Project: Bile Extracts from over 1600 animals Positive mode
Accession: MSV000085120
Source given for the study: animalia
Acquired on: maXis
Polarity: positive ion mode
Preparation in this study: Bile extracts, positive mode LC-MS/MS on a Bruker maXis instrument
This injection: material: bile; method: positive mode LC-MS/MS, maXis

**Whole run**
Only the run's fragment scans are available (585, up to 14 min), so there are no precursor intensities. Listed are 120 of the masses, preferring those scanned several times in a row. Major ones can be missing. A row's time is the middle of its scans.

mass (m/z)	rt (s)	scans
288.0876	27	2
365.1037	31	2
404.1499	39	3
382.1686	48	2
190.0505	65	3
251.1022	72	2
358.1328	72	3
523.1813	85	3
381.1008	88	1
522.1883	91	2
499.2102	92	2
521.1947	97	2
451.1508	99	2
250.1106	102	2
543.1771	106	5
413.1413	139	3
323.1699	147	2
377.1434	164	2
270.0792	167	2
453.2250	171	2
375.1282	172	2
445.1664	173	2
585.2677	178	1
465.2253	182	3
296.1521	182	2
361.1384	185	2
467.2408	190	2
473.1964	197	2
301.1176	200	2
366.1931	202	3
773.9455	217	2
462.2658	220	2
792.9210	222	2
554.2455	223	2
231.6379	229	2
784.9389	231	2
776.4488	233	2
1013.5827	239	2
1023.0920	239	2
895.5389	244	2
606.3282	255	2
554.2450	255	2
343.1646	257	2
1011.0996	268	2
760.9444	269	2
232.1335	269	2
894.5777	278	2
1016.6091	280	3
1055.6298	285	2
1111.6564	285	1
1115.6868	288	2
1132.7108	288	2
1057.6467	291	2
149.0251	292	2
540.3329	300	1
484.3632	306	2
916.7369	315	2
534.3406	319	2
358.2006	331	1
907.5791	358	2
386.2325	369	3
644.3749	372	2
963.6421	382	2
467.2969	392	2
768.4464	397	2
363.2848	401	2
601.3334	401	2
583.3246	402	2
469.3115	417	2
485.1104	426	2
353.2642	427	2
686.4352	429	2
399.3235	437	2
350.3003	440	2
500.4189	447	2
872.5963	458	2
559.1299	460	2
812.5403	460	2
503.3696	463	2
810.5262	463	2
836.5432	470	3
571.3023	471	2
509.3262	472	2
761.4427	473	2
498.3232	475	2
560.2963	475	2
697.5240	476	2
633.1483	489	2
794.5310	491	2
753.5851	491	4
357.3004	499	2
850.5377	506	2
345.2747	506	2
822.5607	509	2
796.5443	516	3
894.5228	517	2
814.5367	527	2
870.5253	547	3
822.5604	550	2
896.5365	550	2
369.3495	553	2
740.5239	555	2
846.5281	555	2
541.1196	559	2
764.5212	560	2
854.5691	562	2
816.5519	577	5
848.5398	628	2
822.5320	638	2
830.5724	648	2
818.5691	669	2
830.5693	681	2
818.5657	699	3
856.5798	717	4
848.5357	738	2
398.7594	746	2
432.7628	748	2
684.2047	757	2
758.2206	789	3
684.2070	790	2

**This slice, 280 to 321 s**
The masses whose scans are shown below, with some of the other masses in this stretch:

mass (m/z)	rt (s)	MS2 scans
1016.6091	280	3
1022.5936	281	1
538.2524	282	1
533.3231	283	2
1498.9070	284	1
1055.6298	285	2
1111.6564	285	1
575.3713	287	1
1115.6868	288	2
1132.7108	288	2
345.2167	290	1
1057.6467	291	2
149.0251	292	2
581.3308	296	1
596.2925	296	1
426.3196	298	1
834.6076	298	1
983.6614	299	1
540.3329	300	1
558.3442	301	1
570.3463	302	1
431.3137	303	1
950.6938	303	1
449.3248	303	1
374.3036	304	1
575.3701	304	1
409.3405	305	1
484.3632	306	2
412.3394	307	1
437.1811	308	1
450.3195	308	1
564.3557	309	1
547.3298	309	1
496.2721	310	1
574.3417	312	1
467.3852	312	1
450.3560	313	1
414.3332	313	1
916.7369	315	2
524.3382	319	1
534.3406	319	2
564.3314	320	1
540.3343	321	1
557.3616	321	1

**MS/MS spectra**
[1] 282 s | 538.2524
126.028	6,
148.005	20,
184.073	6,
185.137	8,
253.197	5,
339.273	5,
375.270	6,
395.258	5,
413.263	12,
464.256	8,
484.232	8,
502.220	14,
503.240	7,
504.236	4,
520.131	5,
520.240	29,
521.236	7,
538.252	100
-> Neutral losses: H2O to 520.240. No formula scored well. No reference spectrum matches.

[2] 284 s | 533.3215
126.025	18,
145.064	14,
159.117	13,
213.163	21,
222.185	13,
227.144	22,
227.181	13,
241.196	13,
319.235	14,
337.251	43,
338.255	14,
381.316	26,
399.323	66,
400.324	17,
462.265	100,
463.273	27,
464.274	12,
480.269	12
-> Likely Taurocholic acid, CC(CCC(=O)NCCS(=O)(=O)O)C1CCC2C3C(O)CC4CC(O)CCC4(C)C3CC(O)C12C or a close isomer (C26H45NO7S, [M+NH4]+). Confidence 0.74.
Annotated peaks:
126.025 C5H6N2S+•
145.064 C10H9O+
159.117 C12H15+
213.163 C16H21+
222.185 C14H24NO+
227.144 C16H19O+
227.181 C14H27S+
241.196 C18H25+
381.316 C24H45OS+
399.323 C22H43N2O4+
462.265 C26H40NO4S+
463.273 C23H43O7S+ (loss of C3H6N2)

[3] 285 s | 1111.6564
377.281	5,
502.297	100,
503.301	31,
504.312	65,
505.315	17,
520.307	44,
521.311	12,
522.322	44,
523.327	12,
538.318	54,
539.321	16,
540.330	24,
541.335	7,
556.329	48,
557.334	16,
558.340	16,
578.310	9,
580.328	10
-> Tentative composition C58H99N2O14S2+. Much of the strong signal is not assigned to this ion.

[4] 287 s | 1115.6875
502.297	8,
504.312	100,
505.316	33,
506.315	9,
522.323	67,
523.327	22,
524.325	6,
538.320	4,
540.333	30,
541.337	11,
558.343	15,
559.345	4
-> Composition C58H103N2O14S2+; not identified further. Much of the strong signal is not assigned to this ion.

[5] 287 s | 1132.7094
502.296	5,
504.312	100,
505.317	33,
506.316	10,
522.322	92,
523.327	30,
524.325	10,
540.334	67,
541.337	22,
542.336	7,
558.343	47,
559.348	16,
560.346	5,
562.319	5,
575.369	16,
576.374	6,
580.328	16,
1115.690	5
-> Composition C58H106N3O14S2+; not identified further. Another ion of the same compound would help confirm this. Much of the strong signal is not assigned to this ion.

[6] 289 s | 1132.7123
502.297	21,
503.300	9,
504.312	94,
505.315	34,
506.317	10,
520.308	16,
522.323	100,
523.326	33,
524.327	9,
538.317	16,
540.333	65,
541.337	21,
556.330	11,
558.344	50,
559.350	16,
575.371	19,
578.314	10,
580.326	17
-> Composition C58H106N3O14S2+; not identified further. Another ion of the same compound would help confirm this. Much of the strong signal is not assigned to this ion.

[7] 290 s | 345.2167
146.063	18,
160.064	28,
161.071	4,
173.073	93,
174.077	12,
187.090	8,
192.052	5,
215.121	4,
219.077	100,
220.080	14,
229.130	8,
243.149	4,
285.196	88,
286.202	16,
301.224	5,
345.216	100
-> Tentative composition C20H29N2O3+. A better scan would help confirm this. Confidence 0.70.
Annotated peaks:
161.071 C9H9N2O+
219.077 C11H11N2O3+
243.149 C15H19N2O+
285.196 C18H25N2O+ (loss of C2H4O2)
345.216 precursor

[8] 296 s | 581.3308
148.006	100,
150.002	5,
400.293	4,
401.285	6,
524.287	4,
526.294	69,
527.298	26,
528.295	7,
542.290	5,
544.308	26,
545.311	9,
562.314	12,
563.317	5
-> C29H51NNaO7S+; most likely C29H51NO7S as [M+Na]+. No structure assigned. Confidence 0.91. Likely class: Steroids and steroid derivatives. The selected precursor is its M+1 isotope peak.

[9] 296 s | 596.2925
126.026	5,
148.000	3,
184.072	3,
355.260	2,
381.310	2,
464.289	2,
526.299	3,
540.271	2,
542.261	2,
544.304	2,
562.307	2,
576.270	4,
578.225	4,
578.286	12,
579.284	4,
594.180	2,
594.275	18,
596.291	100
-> Neutral losses: 3 H2O to 542.261. Candidate ion formulas, none certain: C30H43N3NaO8+ 0.41. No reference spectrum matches.

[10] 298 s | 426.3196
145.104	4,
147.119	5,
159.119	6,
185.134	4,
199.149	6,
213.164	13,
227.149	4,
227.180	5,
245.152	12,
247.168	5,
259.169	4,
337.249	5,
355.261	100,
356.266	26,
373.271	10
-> Likely cholic acid, CC(CCC(=O)O)C1CCC2C3C(O)CC4CC(O)CCC4(C)C3CC(O)C12C or a close isomer (C24H40O5, [M+NH4]+). Confidence 0.81. Likely class: Steroids and steroid derivatives. A better scan would help confirm this.
Annotated peaks:
199.149 C15H19+
213.164 C16H21+
227.180 C17H23+
355.261 C24H35O2+
373.271 C24H37O3+ (loss of 2 H2O + NH3)
Ranked candidates for C24H40O5 [M+NH4]+:
0.35 cholic acid, CC(CCC(=O)O)C1CCC2C3C(O)CC4CC(O)CCC4(C)C3CC(O)C12C
0.18 Muricholic acid, CC(CCC(=O)O)C1CCC2C3C(O)C(O)C4CC(O)CCC4(C)C3CCC12C
0.04 CC(CCC(=O)O)C1CC(O)C2C3CCC4CC(O)CCC4(C)C3C(O)CC12C
0.43 none of these

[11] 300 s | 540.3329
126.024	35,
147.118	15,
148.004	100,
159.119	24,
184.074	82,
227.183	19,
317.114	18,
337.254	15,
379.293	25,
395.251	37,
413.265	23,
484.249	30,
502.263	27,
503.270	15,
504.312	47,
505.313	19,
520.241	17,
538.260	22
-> Neutral losses: 2 H2O to 504.312, C8H13NO5 to 337.254. Candidate ion formulas, none certain: C29H50NO6S+ 0.10. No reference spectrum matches.

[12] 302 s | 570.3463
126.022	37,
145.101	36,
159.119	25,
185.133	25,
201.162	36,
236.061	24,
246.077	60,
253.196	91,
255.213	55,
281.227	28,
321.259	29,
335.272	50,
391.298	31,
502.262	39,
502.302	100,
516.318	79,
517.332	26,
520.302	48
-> C30H52NO7S+; most likely C30H51NO7S as [M+H]+. No structure assigned. A better scan would help confirm this. Confidence 0.74.
Annotated peaks:
126.022 C2H8NO3S+
145.101 C11H13+
159.119 C9H19S+
185.133 C14H17+
246.077 C13H12NO4+
253.196 C19H25+
255.213 C16H31S+
321.259 C21H37S+
391.298 C28H39O+
Ranked candidates:
0.09 CC(C=CC(C)C1CCC2C3C(O)CC4CC(O)CCC4(C)C3CC(O)C12C)C(C)C(=O)NCCS(=O)(=O)O as [M+H]+ (in silico)
0.04 CC(CCC(C)(O)C(C)C(=O)NCCS(=O)(=O)O)C1CCC2C3C(O)CC4CC(O)CCC4(C)C3CC(O)C12C as [M+H-H2O]+ (in silico)
0.87 none of these

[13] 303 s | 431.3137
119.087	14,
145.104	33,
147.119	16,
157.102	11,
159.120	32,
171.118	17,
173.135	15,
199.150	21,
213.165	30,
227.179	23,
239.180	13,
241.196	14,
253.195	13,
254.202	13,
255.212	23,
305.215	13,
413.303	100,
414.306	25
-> Composition C27H43O4+; not identified further. A better scan would help confirm this.

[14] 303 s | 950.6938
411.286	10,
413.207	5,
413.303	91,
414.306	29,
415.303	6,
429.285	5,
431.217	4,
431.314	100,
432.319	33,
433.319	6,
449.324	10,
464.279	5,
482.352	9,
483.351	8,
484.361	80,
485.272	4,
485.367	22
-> Tentatively CC(CCC(O)C(C)C(=O)O)C1CCC2C3C(O)CC4CC(O)CCC4(C)C3CC(O)C12C or a related isomer (C27H46O6, [2M+NH4]+). Another ion of the same compound would help confirm this. Confidence 0.66.
Annotated peaks:
411.286 C27H39O3+
413.303 C27H41O3+
415.303 C23H43O6+
429.285 C23H41O7+
431.314 C27H43O4+
449.324 C27H45O5+
464.279 C29H38NO4+
483.351 C24H51O9+
484.361 C27H50NO6+
485.272 C25H41O9+

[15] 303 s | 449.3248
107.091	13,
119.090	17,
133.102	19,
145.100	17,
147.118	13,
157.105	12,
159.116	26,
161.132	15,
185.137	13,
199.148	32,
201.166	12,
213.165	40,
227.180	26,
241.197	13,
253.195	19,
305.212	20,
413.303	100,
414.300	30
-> Appears at about the same time as scan 14, and together they fit one molecule, C27H46O6, as [2M+NH4]+ there and [M+H-H2O]+ here. From this scan alone: Likely CC(CCCC(CO)C(=O)O)C1CCC2C3C(O)CC4CC(O)CCC4(C)C3CC(O)C12C or a close isomer (C27H46O6, [M+H-H2O]+). Confidence 0.71. Likely class: Steroids and steroid derivatives.
Annotated peaks:
145.100 C11H13+
147.118 C11H15+
159.116 C12H15+
161.132 C12H17+
199.148 C15H19+
213.165 C16H21+
227.180 C17H23+
305.212 C19H29O3+
413.303 C27H41O3+ (loss of 2 H2O)

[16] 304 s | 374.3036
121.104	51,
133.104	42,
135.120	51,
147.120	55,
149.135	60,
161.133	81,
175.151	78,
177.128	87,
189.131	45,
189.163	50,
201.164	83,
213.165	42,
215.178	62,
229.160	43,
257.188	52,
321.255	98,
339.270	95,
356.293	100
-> Composition C24H40NO2+; not identified further.

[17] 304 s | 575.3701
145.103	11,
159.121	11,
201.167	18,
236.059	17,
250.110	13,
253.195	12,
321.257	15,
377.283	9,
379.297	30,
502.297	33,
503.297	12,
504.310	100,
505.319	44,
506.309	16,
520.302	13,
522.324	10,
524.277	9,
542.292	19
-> C29H55N2O7S+; most likely C29H51NO7S as [M+NH4]+. No structure assigned. A better scan would help confirm this. Confidence 0.73.
Annotated peaks:
159.121 C9H19S+
201.167 C12H25S+
236.059 C8H14NO5S+
250.110 C10H20NO4S+
253.195 C19H25+
321.257 C16H37N2O2S+
502.297 C26H46O7S+•
505.319 C26H49O7S+ (loss of C3H6N2)
506.309 C29H46O5S+•
522.324 C29H48NO5S+ (loss of 2 H2O + NH3)
Ranked candidates for C29H51NO7S [M+NH4]+:
0.19 CC(CCCC(C)C1CCC2C3C(O)CC4CC(O)CCC4(C)C3CC(O)C12C)C(=O)NCCS(=O)(=O)O
0.03 CC(CCCC(C)C1CCC2C3C(O)CC4CC(O)CC(O)C4(C)C3CCC12C)C(=O)NCCS(=O)(=O)O
0.78 none of these

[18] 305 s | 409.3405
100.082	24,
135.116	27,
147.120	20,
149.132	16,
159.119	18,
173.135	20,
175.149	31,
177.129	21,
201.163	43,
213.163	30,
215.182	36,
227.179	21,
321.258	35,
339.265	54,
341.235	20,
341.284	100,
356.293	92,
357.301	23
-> Tentative composition C24H45N2O3+.

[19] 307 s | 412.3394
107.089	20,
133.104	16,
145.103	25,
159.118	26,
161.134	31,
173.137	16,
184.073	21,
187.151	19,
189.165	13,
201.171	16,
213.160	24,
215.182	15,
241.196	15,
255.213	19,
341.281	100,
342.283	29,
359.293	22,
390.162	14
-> C24H46NO4+; most likely C24H42O4 as [M+NH4]+. No structure assigned. Much of the strong signal is not assigned to this ion.

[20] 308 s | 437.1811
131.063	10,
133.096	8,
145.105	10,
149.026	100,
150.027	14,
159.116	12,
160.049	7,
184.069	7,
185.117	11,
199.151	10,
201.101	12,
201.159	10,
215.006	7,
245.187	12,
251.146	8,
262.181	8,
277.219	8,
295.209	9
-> Fragments with one fitting formula: 159.116 C12H15+, 133.096 C5H13N2O2+. No formula scored well. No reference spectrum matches.

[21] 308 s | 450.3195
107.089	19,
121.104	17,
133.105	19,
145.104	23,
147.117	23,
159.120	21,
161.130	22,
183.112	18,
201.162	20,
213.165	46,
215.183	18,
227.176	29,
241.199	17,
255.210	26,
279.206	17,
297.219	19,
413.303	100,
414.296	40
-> Composition C26H44NO5+; not identified further. Much of the strong signal is not assigned to this ion.

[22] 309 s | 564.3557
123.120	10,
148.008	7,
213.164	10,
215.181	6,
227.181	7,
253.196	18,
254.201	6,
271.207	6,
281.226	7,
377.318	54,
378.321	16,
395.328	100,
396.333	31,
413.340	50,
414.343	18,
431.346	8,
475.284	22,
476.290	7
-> C28H54NO8S+; most likely C28H50O8S as [M+NH4]+. No structure assigned.

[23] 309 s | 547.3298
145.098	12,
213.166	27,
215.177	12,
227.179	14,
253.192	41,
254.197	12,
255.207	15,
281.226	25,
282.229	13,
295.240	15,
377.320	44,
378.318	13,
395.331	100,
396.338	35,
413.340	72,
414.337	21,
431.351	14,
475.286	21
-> Elutes with scan 22, and the two masses fit one molecule, C28H50O8S, as [M+NH4]+ there and [M+H]+ here. The ion is then C28H51O8S+.

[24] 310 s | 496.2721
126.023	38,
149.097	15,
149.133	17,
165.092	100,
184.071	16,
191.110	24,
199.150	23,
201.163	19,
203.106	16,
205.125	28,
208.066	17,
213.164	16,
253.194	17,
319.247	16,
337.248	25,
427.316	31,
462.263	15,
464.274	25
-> Tentative composition C26H42NO6S+.

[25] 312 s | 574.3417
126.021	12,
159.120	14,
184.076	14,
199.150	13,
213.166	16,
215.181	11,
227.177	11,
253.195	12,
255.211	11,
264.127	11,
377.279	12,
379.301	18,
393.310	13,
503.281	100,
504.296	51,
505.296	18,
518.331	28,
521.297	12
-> Likely CC(CCC(O)C(C)C(=O)NCCS(=O)(=O)O)C1CCC2C3C(O)CC4CC(O)CCC4(C)C3CC(O)C12C or a close isomer (C29H51NO8S, [M+H]+). A better scan would help confirm this. Confidence 0.83.
Annotated peaks:
159.120 C9H19S+
199.150 C12H23S+
213.166 C13H25S+
253.195 C19H25+
255.211 C19H27+
264.127 C11H22NO4S+
503.281 C29H43O5S+
504.296 C25H46NO7S+ (loss of C4H6O)
Ranked candidates for C29H51NO8S [M+H]+:
0.24 CC(CCC(O)C(C)C(=O)NCCS(=O)(=O)O)C1CCC2C3C(O)CC4CC(O)CCC4(C)C3CC(O)C12C
0.76 none of these

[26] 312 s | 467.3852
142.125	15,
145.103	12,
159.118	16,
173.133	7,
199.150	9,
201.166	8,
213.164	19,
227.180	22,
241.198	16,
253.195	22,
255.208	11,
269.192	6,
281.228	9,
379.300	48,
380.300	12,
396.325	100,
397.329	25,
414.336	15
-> Tentative composition C27H51N2O4+. Confidence 0.58.
Annotated peaks:
173.133 C13H17+
213.164 C16H21+
227.180 C17H23+
253.195 C19H25+
255.208 C14H27N2O2+
396.325 C27H42NO+
414.336 C27H44NO2+ (loss of 2 H2O + NH3)
Ranked candidates for C27H47NO4 [M+NH4]+:
0.12 CCCNC(=O)CCC(C)C1CCC2C3C(O)CC4CC(O)CCC4(C)C3CC(O)C12C
0.05 CC(CCCC(C)C1CCC2C3C(O)CC4CC(O)CCC4(C)C3CC(O)C12C)C(N)=O (in silico)
0.83 none of these

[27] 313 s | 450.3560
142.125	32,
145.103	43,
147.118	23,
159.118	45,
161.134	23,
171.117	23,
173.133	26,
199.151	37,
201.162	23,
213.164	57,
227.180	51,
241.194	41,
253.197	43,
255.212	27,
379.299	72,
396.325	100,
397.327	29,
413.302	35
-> Composition C27H48NO4+; not identified further. A better scan would help confirm this.

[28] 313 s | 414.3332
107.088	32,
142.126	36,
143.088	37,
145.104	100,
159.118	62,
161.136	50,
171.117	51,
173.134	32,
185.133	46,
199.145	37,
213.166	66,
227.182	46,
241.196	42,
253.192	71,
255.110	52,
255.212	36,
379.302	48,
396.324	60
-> Tentative composition C27H44NO2+. A better scan would help confirm this. Much of the strong signal is not assigned to this ion.

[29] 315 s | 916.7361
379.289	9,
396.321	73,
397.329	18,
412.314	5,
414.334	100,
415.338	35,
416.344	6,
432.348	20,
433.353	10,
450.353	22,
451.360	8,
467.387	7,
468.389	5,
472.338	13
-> Tentative composition C54H98N3O8+. Another ion of the same compound would help confirm this. Confidence 0.72.
Annotated peaks:
396.321 C22H42N3O3+
397.329 C24H45O4+
412.314 C22H42N3O4+
432.348 C27H46NO3+
450.353 C22H48N3O6+
451.360 C24H51O7+
467.387 C32H51O2+

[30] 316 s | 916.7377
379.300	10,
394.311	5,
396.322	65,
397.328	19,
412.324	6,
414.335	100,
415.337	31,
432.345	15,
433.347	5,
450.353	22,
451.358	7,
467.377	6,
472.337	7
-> Tentative composition C54H98N3O8+. Another ion of the same compound would help confirm this. Confidence 0.51.
Annotated peaks:
379.300 C27H39O+
394.311 C27H40NO+
396.322 C22H42N3O3+
414.335 C27H44NO2+
450.353 C22H48N3O6+
472.337 C24H46N3O6+

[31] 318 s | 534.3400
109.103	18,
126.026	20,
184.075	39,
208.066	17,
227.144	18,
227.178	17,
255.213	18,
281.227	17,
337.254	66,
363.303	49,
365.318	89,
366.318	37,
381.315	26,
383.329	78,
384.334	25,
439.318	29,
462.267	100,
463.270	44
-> No formula scored well. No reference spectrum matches.

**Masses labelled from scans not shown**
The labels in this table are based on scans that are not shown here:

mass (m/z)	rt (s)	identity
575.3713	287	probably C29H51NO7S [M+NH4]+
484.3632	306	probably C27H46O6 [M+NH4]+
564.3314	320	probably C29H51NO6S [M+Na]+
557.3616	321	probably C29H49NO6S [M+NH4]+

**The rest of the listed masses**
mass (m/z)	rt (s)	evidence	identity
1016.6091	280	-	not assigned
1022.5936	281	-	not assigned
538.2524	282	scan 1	not assigned
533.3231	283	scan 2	likely Taurocholic acid or an isomer, C26H45NO7S [M+NH4]+
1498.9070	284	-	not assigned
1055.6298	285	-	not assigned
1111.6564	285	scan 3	tentatively C58H99N2O14S2+ (the spectrum may be mixed)
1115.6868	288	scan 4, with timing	probably [2M+H]+ of the molecule that gives 575.3713 (C29H51NO7S)
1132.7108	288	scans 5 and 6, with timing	probably [2M+NH4]+ of the molecule that gives 575.3713 (C29H51NO7S)
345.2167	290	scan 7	tentatively C20H29N2O3+
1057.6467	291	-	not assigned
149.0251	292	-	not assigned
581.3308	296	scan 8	perhaps an isotope peak of C29H51NNaO7S+
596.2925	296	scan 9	not assigned
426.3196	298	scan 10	likely cholic acid or an isomer, C24H40O5 [M+NH4]+
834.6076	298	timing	probably [2M+NH4]+ of the molecule that gives 426.3196 (likely cholic acid or an isomer)
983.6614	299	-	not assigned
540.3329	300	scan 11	not assigned
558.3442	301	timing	probably [M+H]+ of the molecule that gives 575.3701 (C29H51NO7S)
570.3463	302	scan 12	probably C30H51NO7S [M+H]+
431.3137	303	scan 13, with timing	probably [M+H-2H2O]+ of the molecule that gives 449.3248 (C27H46O6)
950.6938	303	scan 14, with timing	tentatively CC(CCC(O)C(C)C(=O)O)C1CCC2C3C(O)CC4CC(O)CCC4(C)C3CC(O)C12C or an isomer, C27H46O6 [2M+NH4]+, though it may just be [2M+NH4]+ of the molecule that gives 449.3248 (C27H46O6)
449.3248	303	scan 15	likely CC(CCCC(CO)C(=O)O)C1CCC2C3C(O)CC4CC(O)CCC4(C)C3CC(O)C12C or an isomer, C27H46O6 [M+H-H2O]+
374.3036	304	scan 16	probably C24H40NO2+
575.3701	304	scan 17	probably C29H51NO7S [M+NH4]+
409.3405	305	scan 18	tentatively C24H45N2O3+
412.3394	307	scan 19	probably C24H42O4 [M+NH4]+ (the spectrum may be mixed)
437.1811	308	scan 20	not assigned
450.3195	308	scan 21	probably C26H44NO5+ (the spectrum may be mixed)
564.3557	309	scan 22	probably C28H50O8S [M+NH4]+
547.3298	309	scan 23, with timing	probably [M+H]+ of the molecule that gives 564.3557 (C28H50O8S)
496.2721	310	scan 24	tentatively C26H42NO6S+
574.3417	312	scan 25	likely CC(CCC(O)C(C)C(=O)NCCS(=O)(=O)O)C1CCC2C3C(O)CC4CC(O)CCC4(C)C3CC(O)C12C or an isomer, C29H51NO8S [M+H]+
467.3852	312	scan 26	tentatively C27H51N2O4+
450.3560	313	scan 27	probably C27H48NO4+
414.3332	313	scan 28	tentatively C27H44NO2+ (the spectrum may be mixed)
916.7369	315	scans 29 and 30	tentatively C54H98N3O8+
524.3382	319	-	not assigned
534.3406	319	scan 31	not assigned
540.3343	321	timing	probably [M+H]+ of the molecule that gives 557.3616 (C29H49NO6S)

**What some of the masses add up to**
- At 287 s, 3 masses probably come from one molecule, C29H51NO7S: 575.3713 [M+NH4]+, 1115.6868 [2M+H]+ and 1132.7108 [2M+NH4]+.
- At 298 s, 2 masses probably come from one molecule, likely cholic acid or an isomer (C24H40O5): 426.3196 [M+NH4]+ and 834.6076 [2M+NH4]+.
- At 303 s, 2 masses probably come from one molecule, likely CC(CCCC(CO)C(=O)O)C1CCC2C3C(O)CC4CC(O)CCC4(C)C3CC(O)C12C or an isomer (C27H46O6): 449.3248 [M+H-H2O]+ and 431.3137 [M+H-2H2O]+.
- At 304 s, 2 masses probably come from one molecule, C29H51NO7S: 575.3701 [M+NH4]+ and 558.3442 [M+H]+.
- At 309 s, 2 masses probably come from one molecule, C28H50O8S: 564.3557 [M+NH4]+ and 547.3298 [M+H]+.
- At 321 s, 2 masses probably come from one molecule, C29H49NO6S: 557.3616 [M+NH4]+ and 540.3343 [M+H]+.